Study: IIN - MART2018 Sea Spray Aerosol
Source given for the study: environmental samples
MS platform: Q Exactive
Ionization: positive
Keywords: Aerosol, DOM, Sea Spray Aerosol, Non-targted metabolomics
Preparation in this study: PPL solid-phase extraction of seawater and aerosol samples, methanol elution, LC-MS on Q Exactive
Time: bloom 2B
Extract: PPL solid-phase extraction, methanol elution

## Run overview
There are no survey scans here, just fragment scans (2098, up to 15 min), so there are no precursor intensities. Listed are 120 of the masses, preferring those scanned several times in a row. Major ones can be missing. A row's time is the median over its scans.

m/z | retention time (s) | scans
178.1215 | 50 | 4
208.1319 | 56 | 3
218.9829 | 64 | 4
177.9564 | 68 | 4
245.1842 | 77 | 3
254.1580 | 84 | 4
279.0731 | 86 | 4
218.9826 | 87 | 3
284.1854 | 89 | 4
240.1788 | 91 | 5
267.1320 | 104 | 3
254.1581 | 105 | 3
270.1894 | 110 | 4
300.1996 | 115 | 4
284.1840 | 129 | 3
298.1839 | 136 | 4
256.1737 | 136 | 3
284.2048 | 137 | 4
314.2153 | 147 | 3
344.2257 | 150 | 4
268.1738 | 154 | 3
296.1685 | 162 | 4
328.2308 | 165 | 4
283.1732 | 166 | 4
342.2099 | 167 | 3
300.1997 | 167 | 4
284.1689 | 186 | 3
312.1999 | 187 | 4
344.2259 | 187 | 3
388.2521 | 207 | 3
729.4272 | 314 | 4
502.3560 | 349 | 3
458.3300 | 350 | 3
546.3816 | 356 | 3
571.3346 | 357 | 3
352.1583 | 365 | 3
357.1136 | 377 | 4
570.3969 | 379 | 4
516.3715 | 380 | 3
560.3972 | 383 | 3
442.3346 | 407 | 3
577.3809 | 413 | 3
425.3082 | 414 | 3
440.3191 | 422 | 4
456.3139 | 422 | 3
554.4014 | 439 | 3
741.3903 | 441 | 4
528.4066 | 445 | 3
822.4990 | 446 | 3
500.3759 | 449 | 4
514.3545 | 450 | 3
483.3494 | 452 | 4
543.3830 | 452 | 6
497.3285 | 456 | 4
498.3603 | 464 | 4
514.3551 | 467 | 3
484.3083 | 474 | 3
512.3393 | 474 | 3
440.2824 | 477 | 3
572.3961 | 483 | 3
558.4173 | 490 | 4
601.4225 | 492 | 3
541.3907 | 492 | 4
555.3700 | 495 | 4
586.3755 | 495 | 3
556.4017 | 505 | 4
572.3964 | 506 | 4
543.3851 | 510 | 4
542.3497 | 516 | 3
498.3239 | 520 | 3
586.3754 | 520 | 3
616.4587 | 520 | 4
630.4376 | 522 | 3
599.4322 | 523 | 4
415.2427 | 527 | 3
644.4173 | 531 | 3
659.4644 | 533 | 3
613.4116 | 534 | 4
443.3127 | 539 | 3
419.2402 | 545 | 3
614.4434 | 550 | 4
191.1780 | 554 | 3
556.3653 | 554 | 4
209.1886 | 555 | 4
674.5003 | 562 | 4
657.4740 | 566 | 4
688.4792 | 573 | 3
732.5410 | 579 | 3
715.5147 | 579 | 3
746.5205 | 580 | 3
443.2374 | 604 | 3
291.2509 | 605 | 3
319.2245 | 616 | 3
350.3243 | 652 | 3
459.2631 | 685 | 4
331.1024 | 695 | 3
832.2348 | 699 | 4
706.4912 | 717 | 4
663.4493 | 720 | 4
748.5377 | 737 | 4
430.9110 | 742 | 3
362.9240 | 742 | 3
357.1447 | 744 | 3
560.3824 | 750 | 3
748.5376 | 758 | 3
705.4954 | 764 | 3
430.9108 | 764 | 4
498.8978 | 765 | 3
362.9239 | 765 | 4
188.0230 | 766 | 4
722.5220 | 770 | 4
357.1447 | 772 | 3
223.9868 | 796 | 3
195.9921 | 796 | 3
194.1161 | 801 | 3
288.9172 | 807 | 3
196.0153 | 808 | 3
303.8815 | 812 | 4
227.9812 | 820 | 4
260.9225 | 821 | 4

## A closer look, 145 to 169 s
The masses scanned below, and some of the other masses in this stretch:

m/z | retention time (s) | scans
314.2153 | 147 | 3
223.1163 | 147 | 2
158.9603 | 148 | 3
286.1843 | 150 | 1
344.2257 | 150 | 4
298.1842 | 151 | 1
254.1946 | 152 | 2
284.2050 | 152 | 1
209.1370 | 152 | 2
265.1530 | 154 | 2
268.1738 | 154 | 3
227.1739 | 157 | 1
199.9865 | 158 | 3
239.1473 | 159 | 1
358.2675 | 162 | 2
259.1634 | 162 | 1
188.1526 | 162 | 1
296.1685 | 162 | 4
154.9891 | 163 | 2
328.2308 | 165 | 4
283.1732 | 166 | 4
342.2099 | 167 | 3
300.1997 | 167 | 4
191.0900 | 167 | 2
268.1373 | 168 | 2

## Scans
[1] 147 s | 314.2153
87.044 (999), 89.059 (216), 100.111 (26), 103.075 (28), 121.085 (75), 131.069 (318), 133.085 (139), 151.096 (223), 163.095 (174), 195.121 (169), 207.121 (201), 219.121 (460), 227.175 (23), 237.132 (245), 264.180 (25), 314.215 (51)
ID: Best ion formula, uncertain: C13H32NO7+. This spectrum alone may not be enough to confirm it. Estimated probability 0.68.
Fragment ions: 314.215: C13H32NO7+ precursor; 237.132: C10H21O6+; 219.121: C10H19O5+; 195.121: C8H19O5+; 163.095: C7H15O4+; 151.096: C6H15O4+; 133.085: C6H13O3+; 131.069: C6H11O3+; 121.085: C5H13O3+; 89.059: C4H9O2+; 87.044: C4H7O2+
Ranked candidates for C13H28O7 [M+NH4]+: hexaethylene glycol monomethyl ether, COCCOCCOCCOCCOCCOCCO: 0.21; OCCCOCCOCCOCCOCCOCCO: 0.04; other: 0.75

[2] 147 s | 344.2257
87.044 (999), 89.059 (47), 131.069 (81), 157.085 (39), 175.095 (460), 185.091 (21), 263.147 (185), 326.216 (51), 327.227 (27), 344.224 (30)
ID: Likely heptaethylene glycol, OCCOCCOCCOCCOCCOCCOCCO (C14H30O8, [M+NH4]+). This scan alone may not settle the call. Estimated probability 0.71.
Fragment ions: 344.224: C14H34NO8+ precursor; 326.216: C14H32NO7+; 263.147: C12H23O6+; 175.095: C8H15O4+; 131.069: C6H11O3+; 89.059: C4H9O2+ (*CCOCCO); 87.044: C4H7O2+
Ranked candidates for C14H30O8 [M+NH4]+: heptaethylene glycol, OCCOCCOCCOCCOCCOCCOCCO: 0.71; other: 0.29

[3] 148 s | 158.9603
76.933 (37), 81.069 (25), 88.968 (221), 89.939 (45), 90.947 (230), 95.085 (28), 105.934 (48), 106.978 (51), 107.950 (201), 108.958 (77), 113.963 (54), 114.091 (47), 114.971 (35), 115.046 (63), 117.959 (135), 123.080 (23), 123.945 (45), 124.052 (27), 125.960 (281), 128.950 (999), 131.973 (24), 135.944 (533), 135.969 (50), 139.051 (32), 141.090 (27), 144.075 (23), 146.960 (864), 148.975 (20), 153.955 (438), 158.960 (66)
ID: Reads as inorganic or metal-containing ion. Estimated probability 0.80.

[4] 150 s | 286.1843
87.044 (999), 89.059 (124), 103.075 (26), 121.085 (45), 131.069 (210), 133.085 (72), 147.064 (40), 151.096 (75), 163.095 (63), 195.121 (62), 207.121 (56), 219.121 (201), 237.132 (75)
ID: Likely formula C11H24O7 ([M+NH4]+, ion C11H28NO7+). Estimated probability 0.87.
Fragment ions: 237.132: C10H21O6+; 219.121: C10H19O5+; 207.121: C9H19O5+; 195.121: C8H19O5+; 151.096: C6H15O4+; 147.064: C6H11O4+; 133.085: C6H13O3+; 131.069: C6H11O3+; 121.085: C5H13O3+; 89.059: C4H9O2+; 87.044: C4H7O2+
Ranked candidates for C11H24O7 [M+NH4]+: COC(O)COCCOCCOCCOCCO: 0.23; other: 0.77

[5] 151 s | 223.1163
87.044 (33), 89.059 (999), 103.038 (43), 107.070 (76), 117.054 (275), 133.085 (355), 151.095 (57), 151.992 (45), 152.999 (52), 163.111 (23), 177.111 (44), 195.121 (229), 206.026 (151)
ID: The ion is C9H19O6+. Estimated probability 1.00.
Fragment ions: 195.121: C8H19O5+; 177.111: C8H17O4+; 151.095: C6H15O4+; 133.085: C6H13O3+; 117.054: C5H9O3+; 107.070: C4H11O3+; 103.038: C4H7O3+; 89.059: C4H9O2+

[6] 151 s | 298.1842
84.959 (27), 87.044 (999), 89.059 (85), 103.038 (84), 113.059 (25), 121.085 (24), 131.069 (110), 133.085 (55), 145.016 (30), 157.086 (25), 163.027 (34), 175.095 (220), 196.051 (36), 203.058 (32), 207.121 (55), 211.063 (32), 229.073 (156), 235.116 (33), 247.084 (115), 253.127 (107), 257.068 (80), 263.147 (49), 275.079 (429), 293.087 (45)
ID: Likely formula C12H24O7 ([M+NH4]+, ion C12H28NO7+). This scan alone may not settle the call. Estimated probability 0.90.
Fragment ions: 263.147: C12H23O6+; 253.127: C10H21O7+; 207.121: C9H19O5+; 133.085: C6H13O3+; 131.069: C6H11O3+; 103.038: C4H7O3+; 89.059: C4H9O2+; 87.044: C4H7O2+
Ranked candidates for C12H24O7 [M+NH4]+: CCOC(=O)COCCOCCOCCOCCO: 0.43; other: 0.57

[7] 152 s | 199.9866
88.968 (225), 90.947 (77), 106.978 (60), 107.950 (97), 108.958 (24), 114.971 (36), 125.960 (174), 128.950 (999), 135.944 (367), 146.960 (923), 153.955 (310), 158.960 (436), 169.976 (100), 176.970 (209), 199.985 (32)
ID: Reads as inorganic or metal-containing ion. Estimated probability 0.80.

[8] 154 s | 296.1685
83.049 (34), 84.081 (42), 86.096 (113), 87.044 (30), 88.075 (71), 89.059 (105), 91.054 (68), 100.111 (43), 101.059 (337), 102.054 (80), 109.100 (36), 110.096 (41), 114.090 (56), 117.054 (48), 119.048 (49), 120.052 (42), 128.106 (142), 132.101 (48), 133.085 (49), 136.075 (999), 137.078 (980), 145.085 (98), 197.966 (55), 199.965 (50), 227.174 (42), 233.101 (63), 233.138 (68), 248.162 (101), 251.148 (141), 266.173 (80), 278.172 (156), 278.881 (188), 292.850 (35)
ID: Best ion formula, uncertain: C12H26NO7+. This scan alone may not settle the call. Estimated probability 0.84.
Fragment ions: 251.148: C11H23O6+; 233.138: C11H21O5+; 233.101: C10H17O6+; 145.085: C7H13O3+; 133.085: C6H13O3+; 119.048: C8H7O+; 117.054: C5H9O3+; 101.059: C5H9O2+; 91.054: C7H7+; 89.059: C4H9O2+

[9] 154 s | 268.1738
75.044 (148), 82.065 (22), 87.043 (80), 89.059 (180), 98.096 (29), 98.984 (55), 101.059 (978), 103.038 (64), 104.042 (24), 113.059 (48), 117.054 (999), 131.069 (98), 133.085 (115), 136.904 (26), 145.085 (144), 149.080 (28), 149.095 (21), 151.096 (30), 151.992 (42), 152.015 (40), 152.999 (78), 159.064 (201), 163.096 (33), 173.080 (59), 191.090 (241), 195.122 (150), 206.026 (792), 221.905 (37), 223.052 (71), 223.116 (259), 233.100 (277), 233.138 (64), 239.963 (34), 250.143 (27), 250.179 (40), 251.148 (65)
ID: Likely formula C11H22O6 ([M+NH4]+, ion C11H26NO6+). Estimated probability 0.77.
Fragment ions: 251.148: C11H23O6+; 233.138: C11H21O5+; 223.116: C9H19O6+; 195.122: C8H19O5+; 191.090: C8H15O5+; 173.080: C8H13O4+; 145.085: C7H13O3+; 133.085: C6H13O3+; 131.069: C6H11O3+; 117.054: C5H9O3+; 113.059: C6H9O2+; 103.038: C4H7O3+; 101.059: C5H9O2+; 89.059: C4H9O2+; 87.043: C4H7O2+; 75.044: C3H7O2+

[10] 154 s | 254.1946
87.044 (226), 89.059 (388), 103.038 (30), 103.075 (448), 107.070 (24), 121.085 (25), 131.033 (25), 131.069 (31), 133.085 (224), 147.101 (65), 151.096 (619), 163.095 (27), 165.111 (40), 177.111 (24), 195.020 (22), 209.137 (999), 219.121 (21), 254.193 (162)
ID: Likely formula C11H24O5 ([M+NH4]+, ion C11H28NO5+). Estimated probability 0.75.
Fragment ions: 254.193: C11H28NO5+ precursor; 209.137: C9H21O5+; 151.096: C6H15O4+; 133.085: C6H13O3+; 103.075: C5H11O2+; 89.059: C4H9O2+; 87.044: C4H7O2+
Ranked candidates for C11H24O5 [M+NH4]+: 1-[2-[2-(2-ethoxyethoxy)ethoxy]ethoxy]-2-methoxyethane, CCOCCOCCOCCOCCOC: 0.21; other: 0.79

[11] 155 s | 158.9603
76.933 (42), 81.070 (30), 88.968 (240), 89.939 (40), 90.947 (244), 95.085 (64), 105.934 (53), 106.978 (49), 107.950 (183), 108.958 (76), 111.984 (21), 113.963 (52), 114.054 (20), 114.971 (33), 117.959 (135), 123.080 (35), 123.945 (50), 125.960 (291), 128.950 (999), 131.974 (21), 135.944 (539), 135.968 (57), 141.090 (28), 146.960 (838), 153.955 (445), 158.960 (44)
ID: Reads as inorganic or metal-containing ion. Estimated probability 0.80.

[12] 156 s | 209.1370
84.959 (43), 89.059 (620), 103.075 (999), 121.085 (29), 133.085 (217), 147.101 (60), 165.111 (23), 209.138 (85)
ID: The ion is C9H21O5+. Estimated probability 1.00.
Fragment ions: 209.138: C9H21O5+ precursor; 147.101: C7H15O3+; 133.085: C6H13O3+; 103.075: C5H11O2+; 89.059: C4H9O2+

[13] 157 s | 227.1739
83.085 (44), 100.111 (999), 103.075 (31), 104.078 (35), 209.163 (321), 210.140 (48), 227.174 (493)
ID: The ion is C12H23N2O2+. Estimated probability 1.00.
Fragment ions: 227.174: C12H23N2O2+ precursor; 209.163: C12H21N2O+; 100.111: C6H14N+; 83.085: C6H11+

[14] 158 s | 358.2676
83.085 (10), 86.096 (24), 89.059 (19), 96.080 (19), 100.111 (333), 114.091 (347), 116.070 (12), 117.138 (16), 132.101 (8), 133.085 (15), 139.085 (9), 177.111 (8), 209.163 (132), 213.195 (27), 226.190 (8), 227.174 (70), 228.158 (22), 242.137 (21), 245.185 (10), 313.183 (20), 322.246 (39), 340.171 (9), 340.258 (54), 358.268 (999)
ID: Likely formula C18H35N3O4 ([M+H]+, ion C18H36N3O4+). Estimated probability 0.93.
Fragment ions: 358.268: C18H36N3O4+ precursor; 340.258: C18H34N3O3+; 322.246: C18H32N3O2+; 242.137: C12H20NO4+; 228.158: C12H22NO3+; 227.174: C12H23N2O2+; 213.195: C12H25N2O+; 209.163: C12H21N2O+; 117.138: C6H17N2+; 114.091: C6H12NO+; 100.111: C6H14N+; 96.080: C6H10N+; 86.096: C5H12N+
Ranked candidates for C18H35N3O4 [M+H]+: 6-[6-(6-aminohexanoylamino)hexanoylamino]hexanoic acid, NCCCCCC(=O)NCCCCCC(=O)NCCCCCC(=O)O: 0.26; other: 0.74

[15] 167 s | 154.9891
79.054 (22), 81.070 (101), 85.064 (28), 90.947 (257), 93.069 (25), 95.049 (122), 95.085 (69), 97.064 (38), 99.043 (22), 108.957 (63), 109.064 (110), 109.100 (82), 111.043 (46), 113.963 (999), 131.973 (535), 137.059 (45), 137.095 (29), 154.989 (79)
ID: Reads as iron adduct ion (FeC4H7N2O+). Estimated probability 0.92.

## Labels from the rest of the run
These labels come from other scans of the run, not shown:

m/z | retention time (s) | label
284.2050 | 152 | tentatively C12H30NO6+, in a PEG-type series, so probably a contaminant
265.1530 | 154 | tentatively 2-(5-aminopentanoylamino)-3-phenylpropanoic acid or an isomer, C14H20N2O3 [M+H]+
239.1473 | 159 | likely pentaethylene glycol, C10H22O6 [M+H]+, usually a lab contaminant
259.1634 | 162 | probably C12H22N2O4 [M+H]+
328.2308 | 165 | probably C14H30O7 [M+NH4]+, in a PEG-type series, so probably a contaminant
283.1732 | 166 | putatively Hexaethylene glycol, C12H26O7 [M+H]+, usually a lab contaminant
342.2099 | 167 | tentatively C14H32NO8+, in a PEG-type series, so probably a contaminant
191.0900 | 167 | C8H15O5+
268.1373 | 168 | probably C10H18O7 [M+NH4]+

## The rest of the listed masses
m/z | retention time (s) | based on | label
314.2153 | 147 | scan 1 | tentatively C13H32NO7+
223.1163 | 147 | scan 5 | C9H19O6+
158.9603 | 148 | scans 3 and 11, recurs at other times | probably an inorganic or metal-containing ion (perhaps background, or a peak's tail)
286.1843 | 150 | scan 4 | probably C11H24O7 [M+NH4]+, in a PEG-type series, so probably a contaminant
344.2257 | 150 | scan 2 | likely heptaethylene glycol, C14H30O8 [M+NH4]+, usually a lab contaminant
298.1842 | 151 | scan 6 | probably C12H24O7 [M+NH4]+, in a PEG-type series, so probably a contaminant
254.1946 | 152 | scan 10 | probably C11H24O5 [M+NH4]+
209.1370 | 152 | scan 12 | C9H21O5+
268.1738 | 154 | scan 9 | probably C11H22O6 [M+NH4]+
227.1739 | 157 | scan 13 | C12H23N2O2+
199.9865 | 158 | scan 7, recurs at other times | probably an inorganic or metal-containing ion (perhaps background, or a peak's tail)
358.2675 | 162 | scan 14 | probably C18H35N3O4 [M+H]+
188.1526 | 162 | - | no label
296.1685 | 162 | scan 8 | tentatively C12H26NO7+
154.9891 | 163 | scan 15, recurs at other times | probably an iron adduct ion (perhaps background, or a peak's tail)
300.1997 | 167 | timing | probably [M+NH4]+ of the molecule that gives 283.1732 (putatively Hexaethylene glycol), usually a lab contaminant

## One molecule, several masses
- At 166 s, 2 masses probably come from one molecule, putatively Hexaethylene glycol (C12H26O7), usually a lab contaminant: 283.1732 [M+H]+ and 300.1997 [M+NH4]+.